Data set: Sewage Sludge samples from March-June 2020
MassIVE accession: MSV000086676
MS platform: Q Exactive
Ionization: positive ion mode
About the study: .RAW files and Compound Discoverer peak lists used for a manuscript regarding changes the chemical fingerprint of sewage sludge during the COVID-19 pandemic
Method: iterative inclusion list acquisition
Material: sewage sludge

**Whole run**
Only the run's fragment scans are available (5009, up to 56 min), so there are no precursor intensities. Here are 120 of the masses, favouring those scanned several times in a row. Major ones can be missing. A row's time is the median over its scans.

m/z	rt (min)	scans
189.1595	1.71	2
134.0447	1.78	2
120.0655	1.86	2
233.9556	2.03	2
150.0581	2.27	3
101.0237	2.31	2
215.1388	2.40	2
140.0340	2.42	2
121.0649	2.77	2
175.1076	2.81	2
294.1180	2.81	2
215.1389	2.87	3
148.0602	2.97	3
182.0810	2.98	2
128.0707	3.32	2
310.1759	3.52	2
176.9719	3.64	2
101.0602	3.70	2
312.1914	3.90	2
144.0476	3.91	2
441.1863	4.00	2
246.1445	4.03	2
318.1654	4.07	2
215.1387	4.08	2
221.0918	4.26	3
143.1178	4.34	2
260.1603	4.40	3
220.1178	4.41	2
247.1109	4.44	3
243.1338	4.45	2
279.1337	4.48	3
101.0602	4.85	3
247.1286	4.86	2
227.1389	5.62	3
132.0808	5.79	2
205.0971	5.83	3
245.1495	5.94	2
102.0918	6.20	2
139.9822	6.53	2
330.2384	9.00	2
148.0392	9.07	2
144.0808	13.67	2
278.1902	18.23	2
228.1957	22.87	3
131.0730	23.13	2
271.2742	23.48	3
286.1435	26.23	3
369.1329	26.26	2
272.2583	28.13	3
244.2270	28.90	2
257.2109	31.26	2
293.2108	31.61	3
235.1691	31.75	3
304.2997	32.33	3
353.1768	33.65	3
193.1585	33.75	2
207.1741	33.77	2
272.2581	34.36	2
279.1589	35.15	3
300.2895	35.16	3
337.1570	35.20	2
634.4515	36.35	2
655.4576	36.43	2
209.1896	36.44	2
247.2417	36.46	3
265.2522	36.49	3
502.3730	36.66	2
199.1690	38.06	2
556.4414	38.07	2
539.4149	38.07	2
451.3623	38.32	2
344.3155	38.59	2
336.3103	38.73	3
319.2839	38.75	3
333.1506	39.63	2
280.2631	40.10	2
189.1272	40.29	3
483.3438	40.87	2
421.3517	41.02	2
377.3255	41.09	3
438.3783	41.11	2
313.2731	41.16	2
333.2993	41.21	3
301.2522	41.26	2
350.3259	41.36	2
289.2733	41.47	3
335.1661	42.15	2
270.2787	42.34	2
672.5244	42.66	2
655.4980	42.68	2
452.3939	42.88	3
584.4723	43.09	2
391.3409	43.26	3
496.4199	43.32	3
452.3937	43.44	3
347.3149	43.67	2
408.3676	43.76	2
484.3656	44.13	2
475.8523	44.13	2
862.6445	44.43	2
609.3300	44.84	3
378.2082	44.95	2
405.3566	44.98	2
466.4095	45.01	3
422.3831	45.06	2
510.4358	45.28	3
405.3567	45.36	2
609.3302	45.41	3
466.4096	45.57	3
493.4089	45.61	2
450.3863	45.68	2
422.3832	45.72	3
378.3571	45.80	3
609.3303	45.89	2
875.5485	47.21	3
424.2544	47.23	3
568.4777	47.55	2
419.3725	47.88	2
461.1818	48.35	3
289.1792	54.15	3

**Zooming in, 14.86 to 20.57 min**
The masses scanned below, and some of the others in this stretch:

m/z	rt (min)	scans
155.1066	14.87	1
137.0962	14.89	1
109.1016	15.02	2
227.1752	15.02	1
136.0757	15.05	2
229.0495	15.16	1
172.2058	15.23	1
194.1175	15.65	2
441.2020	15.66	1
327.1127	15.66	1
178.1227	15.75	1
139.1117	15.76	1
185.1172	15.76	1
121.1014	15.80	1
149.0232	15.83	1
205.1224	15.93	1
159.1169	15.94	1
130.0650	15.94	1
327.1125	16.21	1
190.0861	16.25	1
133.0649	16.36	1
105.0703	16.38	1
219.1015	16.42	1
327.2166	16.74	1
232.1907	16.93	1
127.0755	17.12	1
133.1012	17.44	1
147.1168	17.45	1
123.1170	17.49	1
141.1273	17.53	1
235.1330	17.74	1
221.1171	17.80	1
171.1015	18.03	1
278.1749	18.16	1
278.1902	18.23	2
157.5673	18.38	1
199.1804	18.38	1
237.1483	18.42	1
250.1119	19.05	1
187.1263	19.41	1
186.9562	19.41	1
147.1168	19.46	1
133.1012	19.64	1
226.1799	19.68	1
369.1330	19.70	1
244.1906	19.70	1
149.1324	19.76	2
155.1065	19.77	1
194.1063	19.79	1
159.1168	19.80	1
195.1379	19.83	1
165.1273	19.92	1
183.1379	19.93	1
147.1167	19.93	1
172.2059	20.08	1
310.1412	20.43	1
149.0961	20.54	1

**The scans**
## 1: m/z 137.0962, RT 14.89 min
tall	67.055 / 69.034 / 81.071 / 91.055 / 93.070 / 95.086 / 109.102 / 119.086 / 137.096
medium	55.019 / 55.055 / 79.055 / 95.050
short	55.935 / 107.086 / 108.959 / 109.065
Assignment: Composition C9H13O+; not identified further.
Fragment ions: 55.019 C3H3O+ (C6H10 lost); 55.055 C4H7+ (C5H6O lost); 67.055 C5H7+ (C4H6O lost); 69.034 C4H5O+ (C5H8 lost); 79.055 C6H7+ (C3H6O lost); 81.071 C6H9+ (C3H4O lost); 91.055 C7H7+ (C2H6O lost); 93.070 C7H9+ (C2H4O lost); 95.050 C6H7O+ (C3H6 lost); 95.086 C7H11+ (C2H2O lost); 109.065 C7H9O+ (C2H4 lost); 109.102 C8H13+ (CO lost); 119.086 C9H11+ (H2O lost); 137.096 C9H13O+ precursor

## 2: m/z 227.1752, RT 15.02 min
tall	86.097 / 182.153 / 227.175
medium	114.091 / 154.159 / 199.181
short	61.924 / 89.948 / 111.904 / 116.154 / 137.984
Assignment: C12H23N2O2+; most likely C12H22N2O2 as [M+H]+. No structure assigned. Likely class: Carboxylic acids and derivatives.
Fragment ions: 86.097 C5H12N+; 114.091 C6H12NO+; 154.159 C10H20N+ (C2H3NO2 lost); 199.181 C11H23N2O+ (CO lost); 227.175 C12H23N2O2+ precursor
Chance of each structure for C12H22N2O2 [M+H]+: 0.51 Cyclo(L-leucyl-leucyl), CC(C)CC1NC(=O)C(CC(C)C)NC1=O; 0.04 Cyclo-(Leu-Ile), CCC(C)C1N=C(O)C(CC(C)C)N=C1O; 0.45 not listed

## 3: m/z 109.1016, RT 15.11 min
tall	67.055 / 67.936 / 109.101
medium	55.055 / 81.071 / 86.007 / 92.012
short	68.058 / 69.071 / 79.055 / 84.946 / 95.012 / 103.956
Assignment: Composition C8H13+; not identified further.
Fragment ions: 55.055 C4H7+ (C4H6 lost); 67.055 C5H7+ (C3H6 lost); 81.071 C6H9+ (C2H4 lost); 109.101 C8H13+ precursor

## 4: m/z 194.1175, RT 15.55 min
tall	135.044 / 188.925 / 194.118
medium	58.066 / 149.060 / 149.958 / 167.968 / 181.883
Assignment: Composition C11H16NO2+; not identified further.
Fragment ions: 58.066 C3H8N+; 135.044 C8H7O2+ (C3H9N lost); 149.060 C9H9O2+ (C2H7N lost); 194.118 C11H16NO2+ precursor
Chance of each structure for C11H15NO2 [M+H]+: 0.42 3,4-Methylenedioxy-N-methylamphetamine (MDMA), CNC(C)Cc1ccc2c(c1)OCO2; 0.07 1,3-Benzodioxolylbutanamine, CCC(N)Cc1ccc2c(c1)OCO2; 0.06 Lobivine, CN(C)CCc1ccc2c(c1)OCO2; 0.04 3,4-Methylenedioxyphentermine, CC(C)(N)Cc1ccc2c(c1)OCO2; 0.41 not listed

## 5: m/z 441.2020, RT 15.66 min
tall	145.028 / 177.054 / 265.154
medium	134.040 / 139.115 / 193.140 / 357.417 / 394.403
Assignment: Best ion formula, uncertain: C24H29N2O6+. The call may need more than this one scan.
Fragment ions: 145.028 C9H5O2+; 177.054 C10H9O3+
Chance of each structure for C24H28N2O6 [M+H]+: 0.31 Diferuloyl putrescine, COc1cc(C=CC(=O)NCCCCNC(=O)C=Cc2ccc(O)c(OC)c2)ccc1O; 0.03 COc1cc(C=CC(=O)N(CCCCN)C(=O)C=Cc2ccc(O)c(OC)c2)ccc1O; 0.66 not listed

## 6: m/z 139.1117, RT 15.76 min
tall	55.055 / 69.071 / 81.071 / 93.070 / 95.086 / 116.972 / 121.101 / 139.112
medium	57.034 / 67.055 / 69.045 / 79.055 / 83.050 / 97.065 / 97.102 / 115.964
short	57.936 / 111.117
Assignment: Composition C9H15O+; not identified further.
Fragment ions: 55.055 C4H7+ (C5H8O lost); 57.034 C3H5O+ (C6H10 lost); 67.055 C5H7+ (C4H8O lost); 69.071 C5H9+ (C4H6O lost); 79.055 C6H7+ (C3H8O lost); 81.071 C6H9+ (C3H6O lost); 83.050 C5H7O+ (C4H8 lost); 93.070 C7H9+ (C2H6O lost); 95.086 C7H11+ (C2H4O lost); 97.065 C6H9O+ (C3H6 lost); 97.102 C7H13+ (C2H2O lost); 111.117 C8H15+ (CO lost); 121.101 C9H13+ (H2O lost); 139.112 C9H15O+ precursor

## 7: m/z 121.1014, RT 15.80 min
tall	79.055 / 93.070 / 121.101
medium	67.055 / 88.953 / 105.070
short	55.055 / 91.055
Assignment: Composition C9H13+; not identified further.
Fragment ions: 55.055 C4H7+ (C5H6 lost); 67.055 C5H7+ (C4H6 lost); 79.055 C6H7+ (C3H6 lost); 91.055 C7H7+ (C2H6 lost); 93.070 C7H9+ (C2H4 lost); 105.070 C8H9+ (CH4 lost); 121.101 C9H13+ precursor

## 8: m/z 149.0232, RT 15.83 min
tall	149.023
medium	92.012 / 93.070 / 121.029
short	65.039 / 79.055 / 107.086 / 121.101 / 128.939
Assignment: Composition C8H5O3+; not identified further.

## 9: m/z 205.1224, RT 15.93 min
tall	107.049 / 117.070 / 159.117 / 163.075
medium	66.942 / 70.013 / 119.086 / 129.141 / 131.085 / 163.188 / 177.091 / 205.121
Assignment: Best structure, with high confidence: 2-Hydroxyibuprofen, CC(C(=O)O)c1ccc(CC(C)(C)O)cc1 (C13H18O3, [M+H-H2O]+). Likely class: Phenylpropanoic acids.
Fragment ions: 107.049 C7H7O+ (C6H10O lost); 117.070 C9H9+ (C4H8O2 lost); 119.086 C9H11+ (C4H6O2 lost); 131.085 C10H11+ (C3H6O2 lost); 159.117 C12H15+ (CH2O2 lost); 163.075 C10H11O2+ (C3H6 lost); 177.091 C11H13O2+ (C2H4 lost); 205.121 C13H17O2+ precursor
Chance of each structure for C13H18O3 [M+H-H2O]+: 0.92 2-Hydroxyibuprofen, CC(C(=O)O)c1ccc(CC(C)(C)O)cc1; 0.03 1-Hydroxyibuprofen, CC(C(=O)O)c1ccc(C(O)C(C)C)cc1; 0.05 not listed

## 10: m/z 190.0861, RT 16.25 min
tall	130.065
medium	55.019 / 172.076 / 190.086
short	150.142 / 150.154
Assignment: C11H12NO2+; most likely C11H11NO2 as [M+H]+. No structure assigned. Likely class: Indoles and derivatives.
Fragment ions: 55.019 C3H3O+; 130.065 C9H8N+ (C2H4O2 lost); 172.076 C11H10NO+ (H2O lost); 190.086 C11H12NO2+ precursor
Chance of each structure for C11H11NO2 [M+H]+: 0.44 Indole-3-propionic acid, O=C(O)CCc1c[nH]c2ccccc12; 0.56 not listed

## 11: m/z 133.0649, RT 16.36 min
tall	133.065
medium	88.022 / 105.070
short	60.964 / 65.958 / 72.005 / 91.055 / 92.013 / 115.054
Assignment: Composition C9H9O+; not identified further.
Fragment ions: 91.055 C7H7+ (C2H2O lost); 105.070 C8H9+ (CO lost); 115.054 C9H7+ (H2O lost); 133.065 C9H9O+ precursor

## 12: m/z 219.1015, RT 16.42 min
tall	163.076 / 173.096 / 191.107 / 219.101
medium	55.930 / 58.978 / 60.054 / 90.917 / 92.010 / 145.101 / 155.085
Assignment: Composition C13H15O3+; not identified further. Likely class: Phenylpropanoic acids.
Fragment ions: 145.101 C11H13+ (C2H2O3 lost); 155.085 C12H11+ (CH2O2 + H2O lost); 163.076 C10H11O2+ (C3H4O lost); 173.096 C12H13O+ (CH2O2 lost); 191.107 C12H15O2+ (CO lost); 219.101 C13H15O3+ precursor

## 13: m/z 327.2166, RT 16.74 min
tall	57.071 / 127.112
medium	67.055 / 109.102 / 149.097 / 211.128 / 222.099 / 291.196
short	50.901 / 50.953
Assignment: Composition C18H31O5+; not identified further.
Fragment ions: 57.071 C4H9+; 67.055 C5H7+; 109.102 C8H13+; 127.112 C8H15O+; 149.097 C10H13O+; 291.196 C18H27O3+ (2 H2O lost)

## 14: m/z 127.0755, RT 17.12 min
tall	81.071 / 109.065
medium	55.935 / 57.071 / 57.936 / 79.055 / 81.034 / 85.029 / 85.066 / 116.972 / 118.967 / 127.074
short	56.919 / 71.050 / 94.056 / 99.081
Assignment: C7H11O2+; most likely C7H10O2 as [M+H]+. No structure assigned.
Fragment ions: 57.071 C4H9+ (C3H2O2 lost); 71.050 C4H7O+ (C3H4O lost); 79.055 C6H7+ (CH4O2 lost); 81.034 C5H5O+ (C2H6O lost); 81.071 C6H9+ (CH2O2 lost); 85.029 C4H5O2+ (C3H6 lost); 85.066 C5H9O+ (C2H2O lost); 99.081 C6H11O+ (CO lost); 109.065 C7H9O+ (H2O lost)
Chance of each structure for C7H10O2 [M+H]+: 0.09 1-Cyclohexene-1-carboxylic acid, O=C(O)C1=CCCCC1; 0.04 2,4-dimethyl-2,3-dihydropyran-6-one, CC1=CC(=O)OC(C)C1; 0.87 not listed

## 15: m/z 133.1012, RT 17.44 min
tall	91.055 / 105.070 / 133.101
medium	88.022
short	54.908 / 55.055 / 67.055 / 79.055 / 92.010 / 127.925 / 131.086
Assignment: Composition C10H13+; not identified further.
Fragment ions: 79.055 C6H7+ (C4H6 lost); 91.055 C7H7+ (C3H6 lost); 105.070 C8H9+ (C2H4 lost); 133.101 C10H13+ precursor

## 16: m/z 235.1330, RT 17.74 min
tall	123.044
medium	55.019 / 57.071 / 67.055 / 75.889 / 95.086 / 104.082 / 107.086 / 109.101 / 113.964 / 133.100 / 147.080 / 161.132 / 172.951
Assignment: Best ion formula, uncertain: C14H19O3+. The call may need more than this one scan.
Fragment ions: 55.019 C3H3O+; 57.071 C4H9+; 67.055 C5H7+; 95.086 C7H11+; 107.086 C8H11+; 109.101 C8H13+; 123.044 C7H7O2+; 147.080 C10H11O+ (C4H8O2 lost); 161.132 C12H17+ (C2H2O3 lost)

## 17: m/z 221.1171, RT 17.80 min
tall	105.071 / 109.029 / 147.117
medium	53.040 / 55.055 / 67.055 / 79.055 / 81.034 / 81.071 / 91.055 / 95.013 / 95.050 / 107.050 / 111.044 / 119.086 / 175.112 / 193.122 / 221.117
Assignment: Composition C13H17O3+; not identified further.
Fragment ions: 53.040 C4H5+; 55.055 C4H7+; 67.055 C5H7+; 79.055 C6H7+; 81.034 C5H5O+; 81.071 C6H9+; 91.055 C7H7+; 95.013 C5H3O2+; 95.050 C6H7O+; 105.071 C8H9+; 107.050 C7H7O+; 109.029 C6H5O2+; 111.044 C6H7O2+; 119.086 C9H11+; 147.117 C11H15+ (C2H2O3 lost); 175.112 C12H15O+ (CH2O2 lost); 193.122 C12H17O2+ (CO lost); 221.117 C13H17O3+ precursor

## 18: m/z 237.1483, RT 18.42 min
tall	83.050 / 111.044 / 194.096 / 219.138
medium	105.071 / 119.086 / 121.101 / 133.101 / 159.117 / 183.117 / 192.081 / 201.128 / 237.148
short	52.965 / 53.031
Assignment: Composition C14H21O3+; not identified further.
Fragment ions: 83.050 C5H7O+; 105.071 C8H9+; 111.044 C6H7O2+; 119.086 C9H11+; 121.101 C9H13+; 133.101 C10H13+; 159.117 C12H15+ (C2H6O3 lost); 183.117 C14H15+ (3 H2O lost); 201.128 C14H17O+ (2 H2O lost); 219.138 C14H19O2+ (H2O lost); 237.148 C14H21O3+ precursor
Chance of each structure for C14H20O3 [M+H]+: 0.07 CC(=O)CCCC(C)=CC1CC(C)=CC(=O)O1; 0.06 (4-hydroxyphenyl) octanoate, CCCCCCCC(=O)Oc1ccc(O)cc1; 0.87 not listed

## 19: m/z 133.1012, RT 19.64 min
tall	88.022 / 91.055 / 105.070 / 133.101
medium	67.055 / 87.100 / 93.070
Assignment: Composition C10H13+; not identified further.
Fragment ions: 67.055 C5H7+ (C5H6 lost); 91.055 C7H7+ (C3H6 lost); 93.070 C7H9+ (C3H4 lost); 105.070 C8H9+ (C2H4 lost); 133.101 C10H13+ precursor

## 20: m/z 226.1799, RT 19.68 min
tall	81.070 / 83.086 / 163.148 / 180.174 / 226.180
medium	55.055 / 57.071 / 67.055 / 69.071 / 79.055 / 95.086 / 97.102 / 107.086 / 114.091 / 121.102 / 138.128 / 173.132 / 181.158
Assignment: Composition C13H24NO2+; not identified further.
Fragment ions: 55.055 C4H7+; 57.071 C4H9+; 67.055 C5H7+; 69.071 C5H9+; 79.055 C6H7+; 81.070 C6H9+; 83.086 C6H11+; 95.086 C7H11+; 97.102 C7H13+; 107.086 C8H11+; 114.091 C6H12NO+; 121.102 C9H13+; 138.128 C9H16N+ (C4H8O2 lost); 163.148 C12H19+ (CH5NO2 lost); 180.174 C12H22N+ (CH2O2 lost); 181.158 C12H21O+ (CH3NO lost); 226.180 C13H24NO2+ precursor

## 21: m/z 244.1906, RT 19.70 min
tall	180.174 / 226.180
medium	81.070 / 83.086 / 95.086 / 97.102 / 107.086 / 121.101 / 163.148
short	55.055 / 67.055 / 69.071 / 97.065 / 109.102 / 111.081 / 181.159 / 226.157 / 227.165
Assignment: C13H26NO3+; most likely C13H25NO3 as [M+H]+. No structure assigned. Likely class: Fatty Acyls.
Fragment ions: 55.055 C4H7+; 67.055 C5H7+; 69.071 C5H9+; 81.070 C6H9+; 83.086 C6H11+; 95.086 C7H11+; 97.102 C7H13+; 107.086 C8H11+; 121.101 C9H13+; 163.148 C12H19+; 180.174 C12H22N+ (CH2O2 + H2O lost); 226.180 C13H24NO2+ (H2O lost)
Chance of each structure for C13H25NO3 [M+H]+: 0.21 13-amino-13-oxotridecanoic acid, NC(=O)CCCCCCCCCCCC(=O)O (in silico); 0.79 not listed

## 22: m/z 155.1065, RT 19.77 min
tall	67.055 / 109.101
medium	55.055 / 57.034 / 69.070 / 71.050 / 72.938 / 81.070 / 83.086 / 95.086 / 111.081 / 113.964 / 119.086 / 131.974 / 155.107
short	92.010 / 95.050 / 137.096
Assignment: C9H15O2+; most likely C9H14O2 as [M+H]+. No structure assigned.
Fragment ions: 55.055 C4H7+; 57.034 C3H5O+ (C6H10O lost); 67.055 C5H7+ (C4H8O2 lost); 69.070 C5H9+ (C4H6O2 lost); 71.050 C4H7O+ (C5H8O lost); 81.070 C6H9+ (C3H6O2 lost); 83.086 C6H11+ (C3H4O2 lost); 95.050 C6H7O+ (C3H8O lost); 95.086 C7H11+ (C2H4O2 lost); 109.101 C8H13+ (CH2O2 lost); 111.081 C7H11O+ (C2H4O lost); 119.086 C9H11+ (2 H2O lost); 137.096 C9H13O+ (H2O lost); 155.107 C9H15O2+ precursor

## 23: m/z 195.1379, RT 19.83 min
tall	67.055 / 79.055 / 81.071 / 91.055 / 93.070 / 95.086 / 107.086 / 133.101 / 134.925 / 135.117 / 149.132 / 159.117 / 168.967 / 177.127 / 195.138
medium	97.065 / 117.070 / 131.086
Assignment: Composition C12H19O2+; not identified further.
Fragment ions: 67.055 C5H7+; 79.055 C6H7+; 81.071 C6H9+; 91.055 C7H7+; 93.070 C7H9+; 95.086 C7H11+; 97.065 C6H9O+ (C6H10O lost); 107.086 C8H11+ (C4H8O2 lost); 117.070 C9H9+; 131.086 C10H11+; 133.101 C10H13+ (C2H6O2 lost); 135.117 C10H15+ (C2H4O2 lost); 149.132 C11H17+ (CH2O2 lost); 159.117 C12H15+ (2 H2O lost); 177.127 C12H17O+ (H2O lost); 195.138 C12H19O2+ precursor

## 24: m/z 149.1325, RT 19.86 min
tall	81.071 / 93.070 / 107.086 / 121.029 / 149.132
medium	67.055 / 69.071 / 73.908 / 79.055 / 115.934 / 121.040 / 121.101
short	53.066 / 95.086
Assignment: Composition C11H17+; not identified further.
Fragment ions: 67.055 C5H7+ (C6H10 lost); 69.071 C5H9+ (C6H8 lost); 79.055 C6H7+ (C5H10 lost); 81.071 C6H9+ (C5H8 lost); 93.070 C7H9+ (C4H8 lost); 95.086 C7H11+ (C4H6 lost); 107.086 C8H11+ (C3H6 lost); 121.101 C9H13+ (C2H4 lost); 149.132 C11H17+ precursor

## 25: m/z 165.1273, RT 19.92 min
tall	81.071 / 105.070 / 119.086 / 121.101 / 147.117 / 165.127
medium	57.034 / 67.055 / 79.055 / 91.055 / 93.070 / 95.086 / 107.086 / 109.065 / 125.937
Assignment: Composition C11H17O+; not identified further. Likely class: Organooxygen compounds.
Fragment ions: 57.034 C3H5O+; 67.055 C5H7+ (C6H10O lost); 79.055 C6H7+ (C5H10O lost); 81.071 C6H9+ (C5H8O lost); 91.055 C7H7+ (C4H10O lost); 93.070 C7H9+ (C4H8O lost); 95.086 C7H11+ (C4H6O lost); 105.070 C8H9+ (C3H8O lost); 107.086 C8H11+ (C3H6O lost); 109.065 C7H9O+ (C4H8 lost); 119.086 C9H11+ (C2H6O lost); 121.101 C9H13+ (C2H4O lost); 147.117 C11H15+ (H2O lost); 165.127 C11H17O+ precursor

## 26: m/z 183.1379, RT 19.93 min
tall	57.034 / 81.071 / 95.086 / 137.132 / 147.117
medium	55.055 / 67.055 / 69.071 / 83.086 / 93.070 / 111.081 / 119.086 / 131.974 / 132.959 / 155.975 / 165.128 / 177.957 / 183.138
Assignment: Composition C11H19O2+; not identified further.
Fragment ions: 55.055 C4H7+; 57.034 C3H5O+; 67.055 C5H7+; 69.071 C5H9+; 81.071 C6H9+; 83.086 C6H11+; 93.070 C7H9+ (C4H10O2 lost); 95.086 C7H11+ (C4H8O2 lost); 111.081 C7H11O+ (C4H8O lost); 119.086 C9H11+; 137.132 C10H17+ (CH2O2 lost); 147.117 C11H15+ (2 H2O lost); 165.128 C11H17O+ (H2O lost); 183.138 C11H19O2+ precursor

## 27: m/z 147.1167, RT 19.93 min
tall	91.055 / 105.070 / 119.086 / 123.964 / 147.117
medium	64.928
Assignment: Composition C11H15+; not identified further. Possibly formed in the source.
Fragment ions: 91.055 C7H7+ (C4H8 lost); 105.070 C8H9+ (C3H6 lost); 119.086 C9H11+ (C2H4 lost); 147.117 C11H15+ precursor

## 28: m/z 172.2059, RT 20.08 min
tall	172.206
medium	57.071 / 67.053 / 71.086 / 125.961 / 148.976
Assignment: Composition C11H26N+; not identified further. Likely class: Organonitrogen compounds.
Fragment ions: 57.071 C4H9+; 71.086 C5H11+; 172.206 C11H26N+ precursor

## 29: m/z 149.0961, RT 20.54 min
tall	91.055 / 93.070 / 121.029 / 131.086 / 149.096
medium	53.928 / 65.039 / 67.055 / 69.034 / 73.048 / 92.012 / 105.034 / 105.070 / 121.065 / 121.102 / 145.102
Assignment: Composition C10H13O+; not identified further.
Fragment ions: 65.039 C5H5+ (C5H8O lost); 67.055 C5H7+ (C5H6O lost); 69.034 C4H5O+ (C6H8 lost); 91.055 C7H7+ (C3H6O lost); 93.070 C7H9+ (C3H4O lost); 105.034 C7H5O+ (C3H8 lost); 105.070 C8H9+ (C2H4O lost); 121.065 C8H9O+ (C2H4 lost); 121.102 C9H13+ (CO lost); 131.086 C10H11+ (H2O lost); 149.096 C10H13O+ precursor

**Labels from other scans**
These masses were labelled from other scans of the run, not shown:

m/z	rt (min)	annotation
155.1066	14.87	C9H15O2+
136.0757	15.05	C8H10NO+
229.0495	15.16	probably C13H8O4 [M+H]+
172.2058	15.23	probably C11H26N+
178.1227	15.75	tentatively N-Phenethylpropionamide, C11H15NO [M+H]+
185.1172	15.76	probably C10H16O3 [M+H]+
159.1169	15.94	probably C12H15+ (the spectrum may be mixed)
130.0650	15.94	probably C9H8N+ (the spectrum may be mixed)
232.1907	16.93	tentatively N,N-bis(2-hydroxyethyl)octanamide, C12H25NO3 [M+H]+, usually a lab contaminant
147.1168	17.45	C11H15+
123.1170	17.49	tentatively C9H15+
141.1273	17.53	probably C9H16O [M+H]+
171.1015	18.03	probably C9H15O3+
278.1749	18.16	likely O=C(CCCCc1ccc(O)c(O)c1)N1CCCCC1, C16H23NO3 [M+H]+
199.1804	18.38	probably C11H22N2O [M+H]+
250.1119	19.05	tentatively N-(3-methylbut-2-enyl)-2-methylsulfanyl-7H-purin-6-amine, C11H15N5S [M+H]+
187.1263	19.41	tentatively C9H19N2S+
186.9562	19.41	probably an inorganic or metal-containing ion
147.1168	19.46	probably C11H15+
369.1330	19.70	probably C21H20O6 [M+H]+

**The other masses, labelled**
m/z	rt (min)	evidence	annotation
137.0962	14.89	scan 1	C9H13O+
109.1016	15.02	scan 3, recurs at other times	C8H13+ (perhaps background, or a peak's tail)
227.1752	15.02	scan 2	probably C12H22N2O2 [M+H]+
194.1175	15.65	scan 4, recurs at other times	C11H16NO2+ (perhaps background, or a peak's tail)
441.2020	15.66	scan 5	tentatively C24H29N2O6+
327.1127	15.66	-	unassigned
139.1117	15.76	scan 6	C9H15O+
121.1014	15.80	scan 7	C9H13+
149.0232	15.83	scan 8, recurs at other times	probably C8H5O3+ (perhaps background, or a peak's tail)
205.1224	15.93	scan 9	2-Hydroxyibuprofen, C13H18O3 [M+H-H2O]+
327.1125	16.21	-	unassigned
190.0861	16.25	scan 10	probably C11H11NO2 [M+H]+
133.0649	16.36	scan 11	C9H9O+
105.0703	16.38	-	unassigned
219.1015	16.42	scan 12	C13H15O3+
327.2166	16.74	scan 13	C18H31O5+
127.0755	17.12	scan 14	probably C7H10O2 [M+H]+
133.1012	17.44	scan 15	C10H13+
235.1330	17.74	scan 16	tentatively C14H19O3+
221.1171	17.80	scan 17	C13H17O3+
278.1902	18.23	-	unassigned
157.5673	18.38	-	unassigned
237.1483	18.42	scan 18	C14H21O3+
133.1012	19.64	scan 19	C10H13+
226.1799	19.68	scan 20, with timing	probably [M+H-H2O]+ of the molecule that gives 244.1906 (C13H25NO3)
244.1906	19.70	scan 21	probably C13H25NO3 [M+H]+
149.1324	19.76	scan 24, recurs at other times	C11H17+ (perhaps background, or a peak's tail)
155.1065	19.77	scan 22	probably C9H14O2 [M+H]+
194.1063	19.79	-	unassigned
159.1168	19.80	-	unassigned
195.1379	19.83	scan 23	C12H19O2+
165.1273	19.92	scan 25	C11H17O+
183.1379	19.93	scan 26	C11H19O2+
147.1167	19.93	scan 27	C11H15+
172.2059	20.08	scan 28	C11H26N+
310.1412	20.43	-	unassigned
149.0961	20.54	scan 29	C10H13O+

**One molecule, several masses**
- At 19.70 min, 2 masses probably come from one molecule, C13H25NO3: 244.1906 [M+H]+ and 226.1799 [M+H-H2O]+.